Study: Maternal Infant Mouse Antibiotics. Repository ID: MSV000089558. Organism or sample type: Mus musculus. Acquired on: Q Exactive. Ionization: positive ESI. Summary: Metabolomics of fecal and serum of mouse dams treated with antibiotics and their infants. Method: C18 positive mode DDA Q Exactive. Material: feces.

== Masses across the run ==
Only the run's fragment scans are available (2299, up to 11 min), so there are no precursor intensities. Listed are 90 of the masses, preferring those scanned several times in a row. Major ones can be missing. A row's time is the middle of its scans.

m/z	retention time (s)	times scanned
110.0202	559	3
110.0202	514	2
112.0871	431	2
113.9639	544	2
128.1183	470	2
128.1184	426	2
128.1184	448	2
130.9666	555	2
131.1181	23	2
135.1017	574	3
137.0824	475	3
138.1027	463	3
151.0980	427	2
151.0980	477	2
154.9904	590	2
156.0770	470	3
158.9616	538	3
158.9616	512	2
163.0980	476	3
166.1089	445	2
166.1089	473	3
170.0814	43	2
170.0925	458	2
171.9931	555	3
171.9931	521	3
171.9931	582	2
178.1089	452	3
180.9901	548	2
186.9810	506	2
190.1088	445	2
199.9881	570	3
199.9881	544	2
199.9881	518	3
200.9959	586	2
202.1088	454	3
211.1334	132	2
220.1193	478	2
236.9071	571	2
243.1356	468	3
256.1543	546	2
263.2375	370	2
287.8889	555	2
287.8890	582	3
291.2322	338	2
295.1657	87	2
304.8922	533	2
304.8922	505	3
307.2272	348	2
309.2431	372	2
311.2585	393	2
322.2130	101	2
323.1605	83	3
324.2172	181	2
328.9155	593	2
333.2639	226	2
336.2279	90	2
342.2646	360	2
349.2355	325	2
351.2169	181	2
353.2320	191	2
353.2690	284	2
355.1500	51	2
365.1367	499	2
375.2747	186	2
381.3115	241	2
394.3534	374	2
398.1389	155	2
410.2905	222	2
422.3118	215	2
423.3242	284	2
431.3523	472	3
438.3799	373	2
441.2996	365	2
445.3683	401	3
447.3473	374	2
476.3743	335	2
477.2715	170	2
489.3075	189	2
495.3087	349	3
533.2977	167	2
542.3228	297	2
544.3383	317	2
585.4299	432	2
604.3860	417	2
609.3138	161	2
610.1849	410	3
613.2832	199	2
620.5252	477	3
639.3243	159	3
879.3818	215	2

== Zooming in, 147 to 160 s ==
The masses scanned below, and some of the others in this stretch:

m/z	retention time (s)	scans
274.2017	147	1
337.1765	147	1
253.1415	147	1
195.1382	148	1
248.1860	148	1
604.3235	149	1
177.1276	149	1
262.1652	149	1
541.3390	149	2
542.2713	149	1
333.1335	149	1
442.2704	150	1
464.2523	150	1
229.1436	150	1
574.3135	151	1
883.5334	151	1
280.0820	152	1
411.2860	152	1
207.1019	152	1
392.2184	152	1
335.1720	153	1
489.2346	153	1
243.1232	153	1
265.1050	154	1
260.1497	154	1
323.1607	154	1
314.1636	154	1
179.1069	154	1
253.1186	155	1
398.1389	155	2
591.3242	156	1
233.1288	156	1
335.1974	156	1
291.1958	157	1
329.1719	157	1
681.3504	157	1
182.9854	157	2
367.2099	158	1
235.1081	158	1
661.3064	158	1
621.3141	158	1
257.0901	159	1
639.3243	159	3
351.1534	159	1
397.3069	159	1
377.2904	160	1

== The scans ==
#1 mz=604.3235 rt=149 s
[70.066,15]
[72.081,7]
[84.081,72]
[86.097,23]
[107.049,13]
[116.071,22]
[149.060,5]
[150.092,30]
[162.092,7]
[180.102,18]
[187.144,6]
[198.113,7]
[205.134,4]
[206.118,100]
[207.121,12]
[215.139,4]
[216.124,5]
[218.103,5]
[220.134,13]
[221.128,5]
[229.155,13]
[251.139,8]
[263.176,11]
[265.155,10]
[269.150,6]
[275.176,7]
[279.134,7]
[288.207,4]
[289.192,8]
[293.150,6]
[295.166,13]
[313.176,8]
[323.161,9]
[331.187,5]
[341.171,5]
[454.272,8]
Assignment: Small ions: 150.092 C9H12NO+, 116.071 C5H10NO2+, 107.049 C7H7O+, 86.097 C5H12N+, 84.081 C5H10N+, 72.081 C4H10N+, 70.066 C4H8N+. Often a marker: 86.097 (leucine or isoleucine immonium), 84.081 (lysine or pipecolate immonium); isomers are possible. Ranked ion formulas (unconfirmed): C31H46N3O9+, score 0.44.

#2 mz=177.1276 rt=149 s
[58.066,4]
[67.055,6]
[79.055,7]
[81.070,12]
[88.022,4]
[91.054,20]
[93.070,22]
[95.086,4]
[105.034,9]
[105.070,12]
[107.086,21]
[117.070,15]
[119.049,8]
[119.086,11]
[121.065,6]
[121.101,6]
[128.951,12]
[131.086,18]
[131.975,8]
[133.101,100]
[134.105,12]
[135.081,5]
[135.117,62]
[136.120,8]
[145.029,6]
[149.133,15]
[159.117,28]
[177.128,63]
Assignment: Ion formula C12H17O+; adduct and structure open. Confidence 1.00.
Peak assignments: 67.055: C5H7+ loss of C7H10O; 79.055: C6H7+ loss of C6H10O; 81.070: C6H9+ loss of C6H8O; 91.054: C7H7+ loss of C5H10O; 93.070: C7H9+ loss of C5H8O; 95.086: C7H11+ loss of C5H6O; 105.034: C7H5O+ loss of C5H12; 105.070: C8H9+ loss of C4H8O; 107.086: C8H11+ loss of C4H6O; 117.070: C9H9+ loss of C3H8O; 119.049: C8H7O+ loss of C4H10; 119.086: C9H11+ loss of C3H6O; 121.065: C8H9O+ loss of C4H8; 131.086: C10H11+ loss of C2H6O; 133.101: C10H13+ loss of C2H4O; 135.081: C9H11O+ loss of C3H6; 135.117: C10H15+ loss of C2H2O; 149.133: C11H17+ loss of CO; 159.117: C12H15+ loss of H2O; 177.128: C12H17O+ precursor

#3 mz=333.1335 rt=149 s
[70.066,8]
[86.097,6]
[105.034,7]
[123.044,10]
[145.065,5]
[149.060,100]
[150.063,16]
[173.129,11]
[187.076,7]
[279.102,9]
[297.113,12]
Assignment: Best ion formula, uncertain: C18H21O6+. Confidence 0.82.
Peak assignments: 105.034: C7H5O+; 123.044: C7H7O2+; 145.065: C10H9O+ loss of C8H12O5; 149.060: C9H9O2+ loss of C9H12O4; 187.076: C12H11O2+ loss of C6H10O4; 279.102: C18H15O3+ loss of 3 H2O; 297.113: C18H17O4+ loss of 2 H2O

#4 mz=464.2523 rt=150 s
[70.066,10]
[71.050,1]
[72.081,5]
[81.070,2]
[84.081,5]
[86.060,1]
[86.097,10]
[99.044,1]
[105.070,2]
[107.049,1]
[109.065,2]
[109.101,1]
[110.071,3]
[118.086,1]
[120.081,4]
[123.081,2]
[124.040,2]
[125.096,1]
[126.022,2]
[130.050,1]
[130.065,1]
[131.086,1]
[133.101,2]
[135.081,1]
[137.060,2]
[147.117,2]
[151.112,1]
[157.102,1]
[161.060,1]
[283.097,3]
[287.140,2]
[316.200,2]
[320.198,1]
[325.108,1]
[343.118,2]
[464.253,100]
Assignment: Small ions: 157.102 C12H13+, 151.112 C10H15O+, 147.117 C11H15+, 137.060 C8H9O2+, 135.081 C9H11O+, 133.101 C10H13+, 131.086 C10H11+, 130.065 C9H8N+, 130.050 C5H8NO3+, 125.096 C8H13O+, 124.040 C6H6NO2+, 123.081 C8H11O+, 120.081 C8H10N+, 118.086 C5H12NO2+, 110.071 C5H8N3+, 109.101 C8H13+, 109.065 C7H9O+, 107.049 C7H7O+, 105.070 C8H9+, 99.044 C5H7O2+, 86.097 C5H12N+, 86.060 C4H8NO+, 84.081 C5H10N+, 81.070 C6H9+, 72.081 C4H10N+, 71.050 C4H7O+, 70.066 C4H8N+. Often a marker: 120.081 (phenylalanine immonium), 110.071 (histidine immonium), 86.097 (leucine or isoleucine immonium); isomers are possible. Ranked ion formulas (unconfirmed): C25H35N3NaO4+, score 0.10.

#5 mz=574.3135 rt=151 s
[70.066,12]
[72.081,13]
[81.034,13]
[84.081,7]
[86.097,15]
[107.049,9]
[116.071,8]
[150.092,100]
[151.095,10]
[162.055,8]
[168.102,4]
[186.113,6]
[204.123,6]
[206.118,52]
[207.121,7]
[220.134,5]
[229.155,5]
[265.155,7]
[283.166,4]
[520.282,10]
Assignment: Small ions: 150.092 C9H12NO+, 116.071 C5H10NO2+, 107.049 C7H7O+, 86.097 C5H12N+, 84.081 C5H10N+, 81.034 C5H5O+, 72.081 C4H10N+, 70.066 C4H8N+. Often a marker: 86.097 (leucine or isoleucine immonium); isomers are possible. Ranked ion formulas (unconfirmed): C30H44N3O8+, score 0.16.

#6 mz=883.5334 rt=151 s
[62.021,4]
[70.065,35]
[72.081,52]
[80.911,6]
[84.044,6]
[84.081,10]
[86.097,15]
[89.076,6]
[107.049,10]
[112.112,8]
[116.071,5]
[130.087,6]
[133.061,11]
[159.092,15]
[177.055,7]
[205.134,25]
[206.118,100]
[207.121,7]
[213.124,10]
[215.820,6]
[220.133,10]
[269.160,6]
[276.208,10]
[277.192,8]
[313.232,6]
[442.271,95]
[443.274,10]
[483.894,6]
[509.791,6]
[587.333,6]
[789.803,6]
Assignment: Ion formula C50H71N6O8+; adduct and structure open. Confidence 0.91.
Peak assignments: 70.065: C4H8N+; 72.081: C4H10N+; 84.044: C4H6NO+; 84.081: C5H10N+; 86.097: C5H12N+; 107.049: C7H7O+; 112.112: C7H14N+; 116.071: C5H10NO2+; 130.087: C6H12NO2+; 133.061: C4H9N2O3+; 159.092: C10H11N2+; 177.055: C10H9O3+; 205.134: C12H17N2O+; 206.118: C12H16NO2+; 213.124: C10H17N2O3+; 220.133: C13H18NO2+; 276.208: C16H26N3O+; 277.192: C16H25N2O2+; 442.271: C25H36N3O4+

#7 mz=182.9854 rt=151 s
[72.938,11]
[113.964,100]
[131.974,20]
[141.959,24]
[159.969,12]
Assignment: Likely inorganic or metal-containing ion. Confidence 0.80.

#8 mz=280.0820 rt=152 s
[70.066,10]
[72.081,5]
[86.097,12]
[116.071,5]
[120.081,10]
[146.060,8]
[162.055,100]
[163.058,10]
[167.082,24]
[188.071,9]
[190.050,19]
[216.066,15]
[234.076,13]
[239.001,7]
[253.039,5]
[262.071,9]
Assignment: C13H14NO6+; most likely C13H13NO6 as [M+H]+. No structure assigned. Confidence 0.97.
Peak assignments: 70.066: C4H8N+; 116.071: C5H10NO2+ loss of C8H4O4; 120.081: C8H10N+ loss of C5H4O6; 146.060: C9H8NO+ loss of C4H6O5; 162.055: C9H8NO2+ loss of C4H6O4; 188.071: C11H10NO2+ loss of C2H4O4; 190.050: C10H8NO3+ loss of C3H6O3; 216.066: C12H10NO3+ loss of CH2O2 + H2O; 234.076: C12H12NO4+ loss of CH2O2; 262.071: C13H12NO5+ loss of H2O

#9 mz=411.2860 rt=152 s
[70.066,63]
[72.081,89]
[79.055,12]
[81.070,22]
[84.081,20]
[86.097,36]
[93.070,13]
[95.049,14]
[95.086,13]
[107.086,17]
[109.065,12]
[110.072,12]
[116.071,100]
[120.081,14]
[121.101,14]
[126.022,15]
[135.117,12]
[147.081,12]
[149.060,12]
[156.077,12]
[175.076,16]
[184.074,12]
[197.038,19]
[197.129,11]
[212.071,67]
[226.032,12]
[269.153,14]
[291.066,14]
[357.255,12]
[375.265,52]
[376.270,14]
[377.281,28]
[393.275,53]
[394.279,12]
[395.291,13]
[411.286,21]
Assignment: C22H39N2O5+; most likely C22H38N2O5 as [M+H]+. No structure assigned. Confidence 0.80.
Peak assignments: 70.066: C4H8N+; 72.081: C4H10N+; 79.055: C6H7+; 81.070: C6H9+; 84.081: C5H10N+; 86.097: C5H12N+; 93.070: C7H9+; 95.049: C6H7O+; 95.086: C7H11+; 107.086: C8H11+; 109.065: C7H9O+; 116.071: C5H10NO2+; 120.081: C8H10N+; 135.117: C10H15+; 147.081: C10H11O+; 149.060: C9H9O2+; 175.076: C11H11O2+; 197.129: C10H17N2O2+; 212.071: C13H10NO2+; 357.255: C22H33N2O2+ loss of 3 H2O; 375.265: C22H35N2O3+ loss of 2 H2O; 393.275: C22H37N2O4+ loss of H2O; 411.286: C22H39N2O5+ precursor

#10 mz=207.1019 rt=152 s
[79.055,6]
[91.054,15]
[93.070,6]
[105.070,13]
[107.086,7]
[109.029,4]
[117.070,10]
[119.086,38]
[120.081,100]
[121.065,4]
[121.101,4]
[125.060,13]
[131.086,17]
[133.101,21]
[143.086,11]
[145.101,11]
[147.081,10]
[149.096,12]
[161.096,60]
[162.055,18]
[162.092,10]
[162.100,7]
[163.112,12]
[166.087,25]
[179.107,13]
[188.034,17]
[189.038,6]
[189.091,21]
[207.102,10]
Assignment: Precursor loses H2O to 189.091, CO to 179.107, CH2O2 to 161.096, C2H2O3 to 133.101. Small ions: 163.112 C11H15O+, 149.096 C10H13O+, 145.101 C11H13+, 143.086 C11H11+, 133.101 C10H13+, 131.086 C10H11+, 125.060 C7H9O2+, 119.086 C9H11+, 117.070 C9H9+, 107.086 C8H11+, 105.070 C8H9+, 93.070 C7H9+, 91.054 C7H7+, 79.055 C6H7+.

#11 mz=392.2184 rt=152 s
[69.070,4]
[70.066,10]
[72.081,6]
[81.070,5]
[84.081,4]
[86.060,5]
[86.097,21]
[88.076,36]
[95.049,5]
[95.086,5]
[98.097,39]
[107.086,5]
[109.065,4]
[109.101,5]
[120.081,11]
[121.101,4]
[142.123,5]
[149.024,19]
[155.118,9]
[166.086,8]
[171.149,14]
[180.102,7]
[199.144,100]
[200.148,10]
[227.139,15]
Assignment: Best ion formula, uncertain: C20H30N3O5+. Confidence 0.62.
Peak assignments: 69.070: C5H9+; 70.066: C4H8N+; 72.081: C4H10N+; 81.070: C6H9+; 84.081: C5H10N+; 86.060: C4H8NO+; 86.097: C5H12N+; 88.076: C4H10NO+; 95.049: C6H7O+; 95.086: C7H11+; 98.097: C6H12N+; 107.086: C8H11+; 109.065: C7H9O+; 109.101: C8H13+; 120.081: C8H10N+; 142.123: C8H16NO+; 149.024: C8H5O3+; 155.118: C8H15N2O+; 166.086: C9H12NO2+; 171.149: C9H19N2O+; 180.102: C10H14NO2+; 199.144: C10H19N2O2+ loss of C10H11NO3; 227.139: C11H19N2O3+ loss of C9H11NO2

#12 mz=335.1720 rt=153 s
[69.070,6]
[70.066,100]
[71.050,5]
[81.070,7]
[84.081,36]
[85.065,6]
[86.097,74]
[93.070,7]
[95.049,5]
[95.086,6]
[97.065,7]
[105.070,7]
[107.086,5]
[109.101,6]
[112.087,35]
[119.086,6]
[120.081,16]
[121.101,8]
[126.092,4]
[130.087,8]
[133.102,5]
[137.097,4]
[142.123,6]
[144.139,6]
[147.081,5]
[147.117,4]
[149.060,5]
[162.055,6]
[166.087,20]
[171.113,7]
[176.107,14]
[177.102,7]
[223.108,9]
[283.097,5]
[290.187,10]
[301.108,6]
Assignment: Ranked ion formulas (unconfirmed): C16H23N4O4+, score 0.58. The first would be C16H22N4O4 as [M+H]+. Assuming C16H23N4O4+: fragments: 223.108 C11H15N2O3+, 177.102 C10H13N2O+, 176.107 C11H14NO+, 171.113 C8H15N2O2+, 166.087 C9H12NO2+, 162.055 C9H8NO2+, 149.060 C9H9O2+, 147.117 C11H15+, 147.081 C10H11O+, 144.139 C8H18NO+, 142.123 C8H16NO+, 137.097 C9H13O+, 133.102 C10H13+, 130.087 C6H12NO2+, 126.092 C7H12NO+, 120.081 C8H10N+, 119.086 C9H11+, 112.087 C5H10N3+, 109.101 C8H13+, 107.086 C8H11+, 105.070 C8H9+, 97.065 C6H9O+, 95.086 C7H11+, 95.049 C6H7O+, 93.070 C7H9+, 86.097 C5H12N+, 85.065 C5H9O+, 84.081 C5H10N+, 81.070 C6H9+, 71.050 C4H7O+, 70.066 C4H8N+, 69.070 C5H9+.

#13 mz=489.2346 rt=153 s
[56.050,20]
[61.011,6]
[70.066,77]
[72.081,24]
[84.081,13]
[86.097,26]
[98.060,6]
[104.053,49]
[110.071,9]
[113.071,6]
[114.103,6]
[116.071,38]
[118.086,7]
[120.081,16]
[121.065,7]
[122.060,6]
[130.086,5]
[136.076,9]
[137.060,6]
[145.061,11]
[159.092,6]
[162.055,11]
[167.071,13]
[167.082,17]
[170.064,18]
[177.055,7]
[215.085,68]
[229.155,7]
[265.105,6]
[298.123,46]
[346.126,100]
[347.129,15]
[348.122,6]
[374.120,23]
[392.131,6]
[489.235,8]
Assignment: Small ions: 167.082 C8H11N2O2+, 167.071 C9H11O3+, 159.092 C10H11N2+, 145.061 C5H9N2O3+, 137.060 C8H9O2+, 136.076 C8H10NO+, 130.086 C6H12NO2+, 122.060 C7H8NO+, 121.065 C8H9O+, 120.081 C8H10N+, 118.086 C5H12NO2+, 116.071 C5H10NO2+, 114.103 C5H12N3+, 113.071 C5H9N2O+, 110.071 C5H8N3+, 98.060 C5H8NO+, 86.097 C5H12N+, 84.081 C5H10N+, 72.081 C4H10N+, 70.066 C4H8N+, 56.050 C3H6N+. Often a marker: 120.081 (phenylalanine immonium), 86.097 (leucine or isoleucine immonium), 70.066 (proline immonium); isomers are possible.

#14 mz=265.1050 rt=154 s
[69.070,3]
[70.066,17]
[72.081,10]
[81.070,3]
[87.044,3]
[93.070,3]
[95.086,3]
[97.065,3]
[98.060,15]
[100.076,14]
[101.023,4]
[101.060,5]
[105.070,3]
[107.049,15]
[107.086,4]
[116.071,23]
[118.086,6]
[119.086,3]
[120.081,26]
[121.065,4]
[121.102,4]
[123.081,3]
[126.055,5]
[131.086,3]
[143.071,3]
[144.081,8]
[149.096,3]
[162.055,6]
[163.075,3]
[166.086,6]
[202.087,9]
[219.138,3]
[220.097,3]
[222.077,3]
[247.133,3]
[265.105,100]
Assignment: Small ions: 149.096 C10H13O+, 144.081 C10H10N+, 143.071 C7H11O3+, 126.055 C6H8NO2+, 123.081 C8H11O+, 121.065 C8H9O+, 120.081 C8H10N+, 119.086 C9H11+, 118.086 C5H12NO2+, 116.071 C5H10NO2+, 107.086 C8H11+, 107.049 C7H7O+, 105.070 C8H9+, 101.060 C5H9O2+, 101.023 C4H5O3+, 100.076 C5H10NO+, 98.060 C5H8NO+, 97.065 C6H9O+, 95.086 C7H11+, 93.070 C7H9+, 87.044 C4H7O2+, 81.070 C6H9+, 72.081 C4H10N+, 70.066 C4H8N+, 69.070 C5H9+. Often a marker: 120.081 (phenylalanine immonium), 70.066 (proline immonium); isomers are possible.

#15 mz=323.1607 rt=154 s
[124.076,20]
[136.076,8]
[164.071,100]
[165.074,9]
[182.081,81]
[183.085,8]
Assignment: Best ion formula, uncertain: C16H23N2O5+. Confidence 0.51.
Peak assignments: 124.076: C7H10NO+ loss of C9H13NO4; 136.076: C8H10NO+ loss of C8H13NO4; 164.071: C9H10NO2+ loss of C7H13NO3; 182.081: C9H12NO3+ loss of C7H11NO2

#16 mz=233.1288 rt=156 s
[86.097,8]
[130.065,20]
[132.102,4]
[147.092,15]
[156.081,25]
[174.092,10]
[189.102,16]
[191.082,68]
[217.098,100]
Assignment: Ion formula C13H17N2O2+; adduct and structure open. Confidence 0.96.
Peak assignments: 86.097: C5H12N+ loss of C8H5NO2; 130.065: C9H8N+ loss of C4H9NO2; 147.092: C9H11N2+ loss of C4H6O2; 156.081: C11H10N+ loss of C2H7NO2; 174.092: C11H12NO+ loss of C2H5NO; 189.102: C11H13N2O+ loss of C2H4O; 191.082: C10H11N2O2+ loss of C3H6; 217.098: C12H13N2O2+ loss of CH4

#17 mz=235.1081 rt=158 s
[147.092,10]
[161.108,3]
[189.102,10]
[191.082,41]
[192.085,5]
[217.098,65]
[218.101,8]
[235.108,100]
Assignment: Ion formula C12H15N2O3+; adduct and structure open. Confidence 1.00.
Peak assignments: 147.092: C9H11N2+ loss of C3H4O3; 161.108: C10H13N2+ loss of C2H2O3; 189.102: C11H13N2O+ loss of CH2O2; 191.082: C10H11N2O2+ loss of C2H4O; 217.098: C12H13N2O2+ loss of H2O; 235.108: C12H15N2O3+ precursor

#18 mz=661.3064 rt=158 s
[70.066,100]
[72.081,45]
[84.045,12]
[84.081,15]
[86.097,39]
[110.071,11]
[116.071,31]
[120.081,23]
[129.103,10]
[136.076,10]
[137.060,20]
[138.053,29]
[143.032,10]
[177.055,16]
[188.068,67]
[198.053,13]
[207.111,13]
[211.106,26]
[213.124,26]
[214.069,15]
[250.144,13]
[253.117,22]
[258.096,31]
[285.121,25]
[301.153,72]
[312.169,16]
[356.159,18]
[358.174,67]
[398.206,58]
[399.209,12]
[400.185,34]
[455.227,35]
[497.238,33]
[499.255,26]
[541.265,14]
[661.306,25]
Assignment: C30H46N4NaO11+; most likely C30H46N4O11 as [M+Na]+. No structure assigned. Confidence 0.93. Class: Carboxylic acids and derivatives.
Peak assignments: 70.066: C4H8N+; 72.081: C4H10N+; 84.045: C4H6NO+; 84.081: C5H10N+; 86.097: C5H12N+; 110.071: C5H8N3+; 116.071: C5H10NO2+; 120.081: C8H10N+; 129.103: C6H13N2O+; 136.076: C8H10NO+; 137.060: C8H9O2+; 138.053: C5H9NNaO2+; 143.032: C4H8NaO4+; 177.055: C10H9O3+; 188.068: C9H11NNaO2+; 198.053: C10H9NNaO2+; 207.111: C9H16N2NaO2+; 211.106: C8H16N2NaO3+; 213.124: C10H17N2O3+; 214.069: C7H13NNaO5+; 250.144: C14H20NO3+; 253.117: C10H18N2NaO4+; 285.121: C14H18N2NaO3+; 301.153: C15H22N2NaO3+; 312.169: C16H23N3NaO2+; 356.159: C17H23N3NaO4+; 358.174: C17H25N3NaO4+; 398.206: C20H29N3NaO4+; 400.185: C19H27N3NaO5+; 661.306: C30H46N4NaO11+ precursor
Structure candidates for C30H46N4O11 [M+Na]+, most likely first: CC(C)CC(NC(=O)C(NCC(=O)C(O)C(O)C(O)CO)C(C)O)C(=O)NC(Cc1ccccc1)C(=O)N1CCCC1C(=O)O (in silico): 0.15; not listed: 0.85

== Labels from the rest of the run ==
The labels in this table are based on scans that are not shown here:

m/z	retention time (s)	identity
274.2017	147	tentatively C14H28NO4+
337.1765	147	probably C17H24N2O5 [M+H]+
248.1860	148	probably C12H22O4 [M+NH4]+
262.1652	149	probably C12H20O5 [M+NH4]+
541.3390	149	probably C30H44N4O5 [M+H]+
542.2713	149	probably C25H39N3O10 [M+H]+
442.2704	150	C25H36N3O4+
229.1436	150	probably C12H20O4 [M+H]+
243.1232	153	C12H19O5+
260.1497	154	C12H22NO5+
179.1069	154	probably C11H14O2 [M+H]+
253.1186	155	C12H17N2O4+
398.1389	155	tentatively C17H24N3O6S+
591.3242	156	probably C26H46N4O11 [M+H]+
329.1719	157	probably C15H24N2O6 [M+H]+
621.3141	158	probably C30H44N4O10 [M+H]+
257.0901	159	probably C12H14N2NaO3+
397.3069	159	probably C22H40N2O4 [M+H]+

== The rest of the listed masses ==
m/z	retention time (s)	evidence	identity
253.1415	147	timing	probably [M+Na]+ of the molecule that gives 248.1860 (C12H22O4)
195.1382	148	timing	probably [M+H-2H2O]+ of the molecule that gives 248.1860 (C12H22O4)
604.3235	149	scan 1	unassigned
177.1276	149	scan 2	C12H17O+
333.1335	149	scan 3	tentatively C18H21O6+
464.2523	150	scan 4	unassigned
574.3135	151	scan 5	unassigned
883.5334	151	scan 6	C50H71N6O8+
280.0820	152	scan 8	probably C13H13NO6 [M+H]+
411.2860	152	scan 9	probably C22H38N2O5 [M+H]+
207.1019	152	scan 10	unassigned
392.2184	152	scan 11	tentatively C20H30N3O5+
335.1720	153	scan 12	unassigned
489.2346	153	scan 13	unassigned
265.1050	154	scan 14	unassigned
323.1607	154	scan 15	tentatively C16H23N2O5+
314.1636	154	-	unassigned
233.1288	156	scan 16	C13H17N2O2+
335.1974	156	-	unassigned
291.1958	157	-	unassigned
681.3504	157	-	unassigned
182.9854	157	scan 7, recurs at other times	probably an inorganic or metal-containing ion (perhaps background, or a peak's tail)
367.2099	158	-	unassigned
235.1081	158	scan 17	C12H15N2O3+
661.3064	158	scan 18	probably C30H46N4O11 [M+Na]+
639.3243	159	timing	probably [M+H]+ of the molecule that gives 661.3064 (C30H46N4O11)
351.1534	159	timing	probably [M+Na]+ of the molecule that gives 329.1719 (C15H24N2O6)
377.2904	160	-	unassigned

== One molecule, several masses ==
- At 148 s, 3 masses probably come from one molecule, C12H22O4: 248.1860 [M+NH4]+, 253.1415 [M+Na]+ and 195.1382 [M+H-2H2O]+.
- At 157 s, 2 masses probably come from one molecule, C15H24N2O6: 329.1719 [M+H]+ and 351.1534 [M+Na]+.
- At 158 s, 2 masses probably come from one molecule, C30H46N4O11: 661.3064 [M+Na]+ and 639.3243 [M+H]+.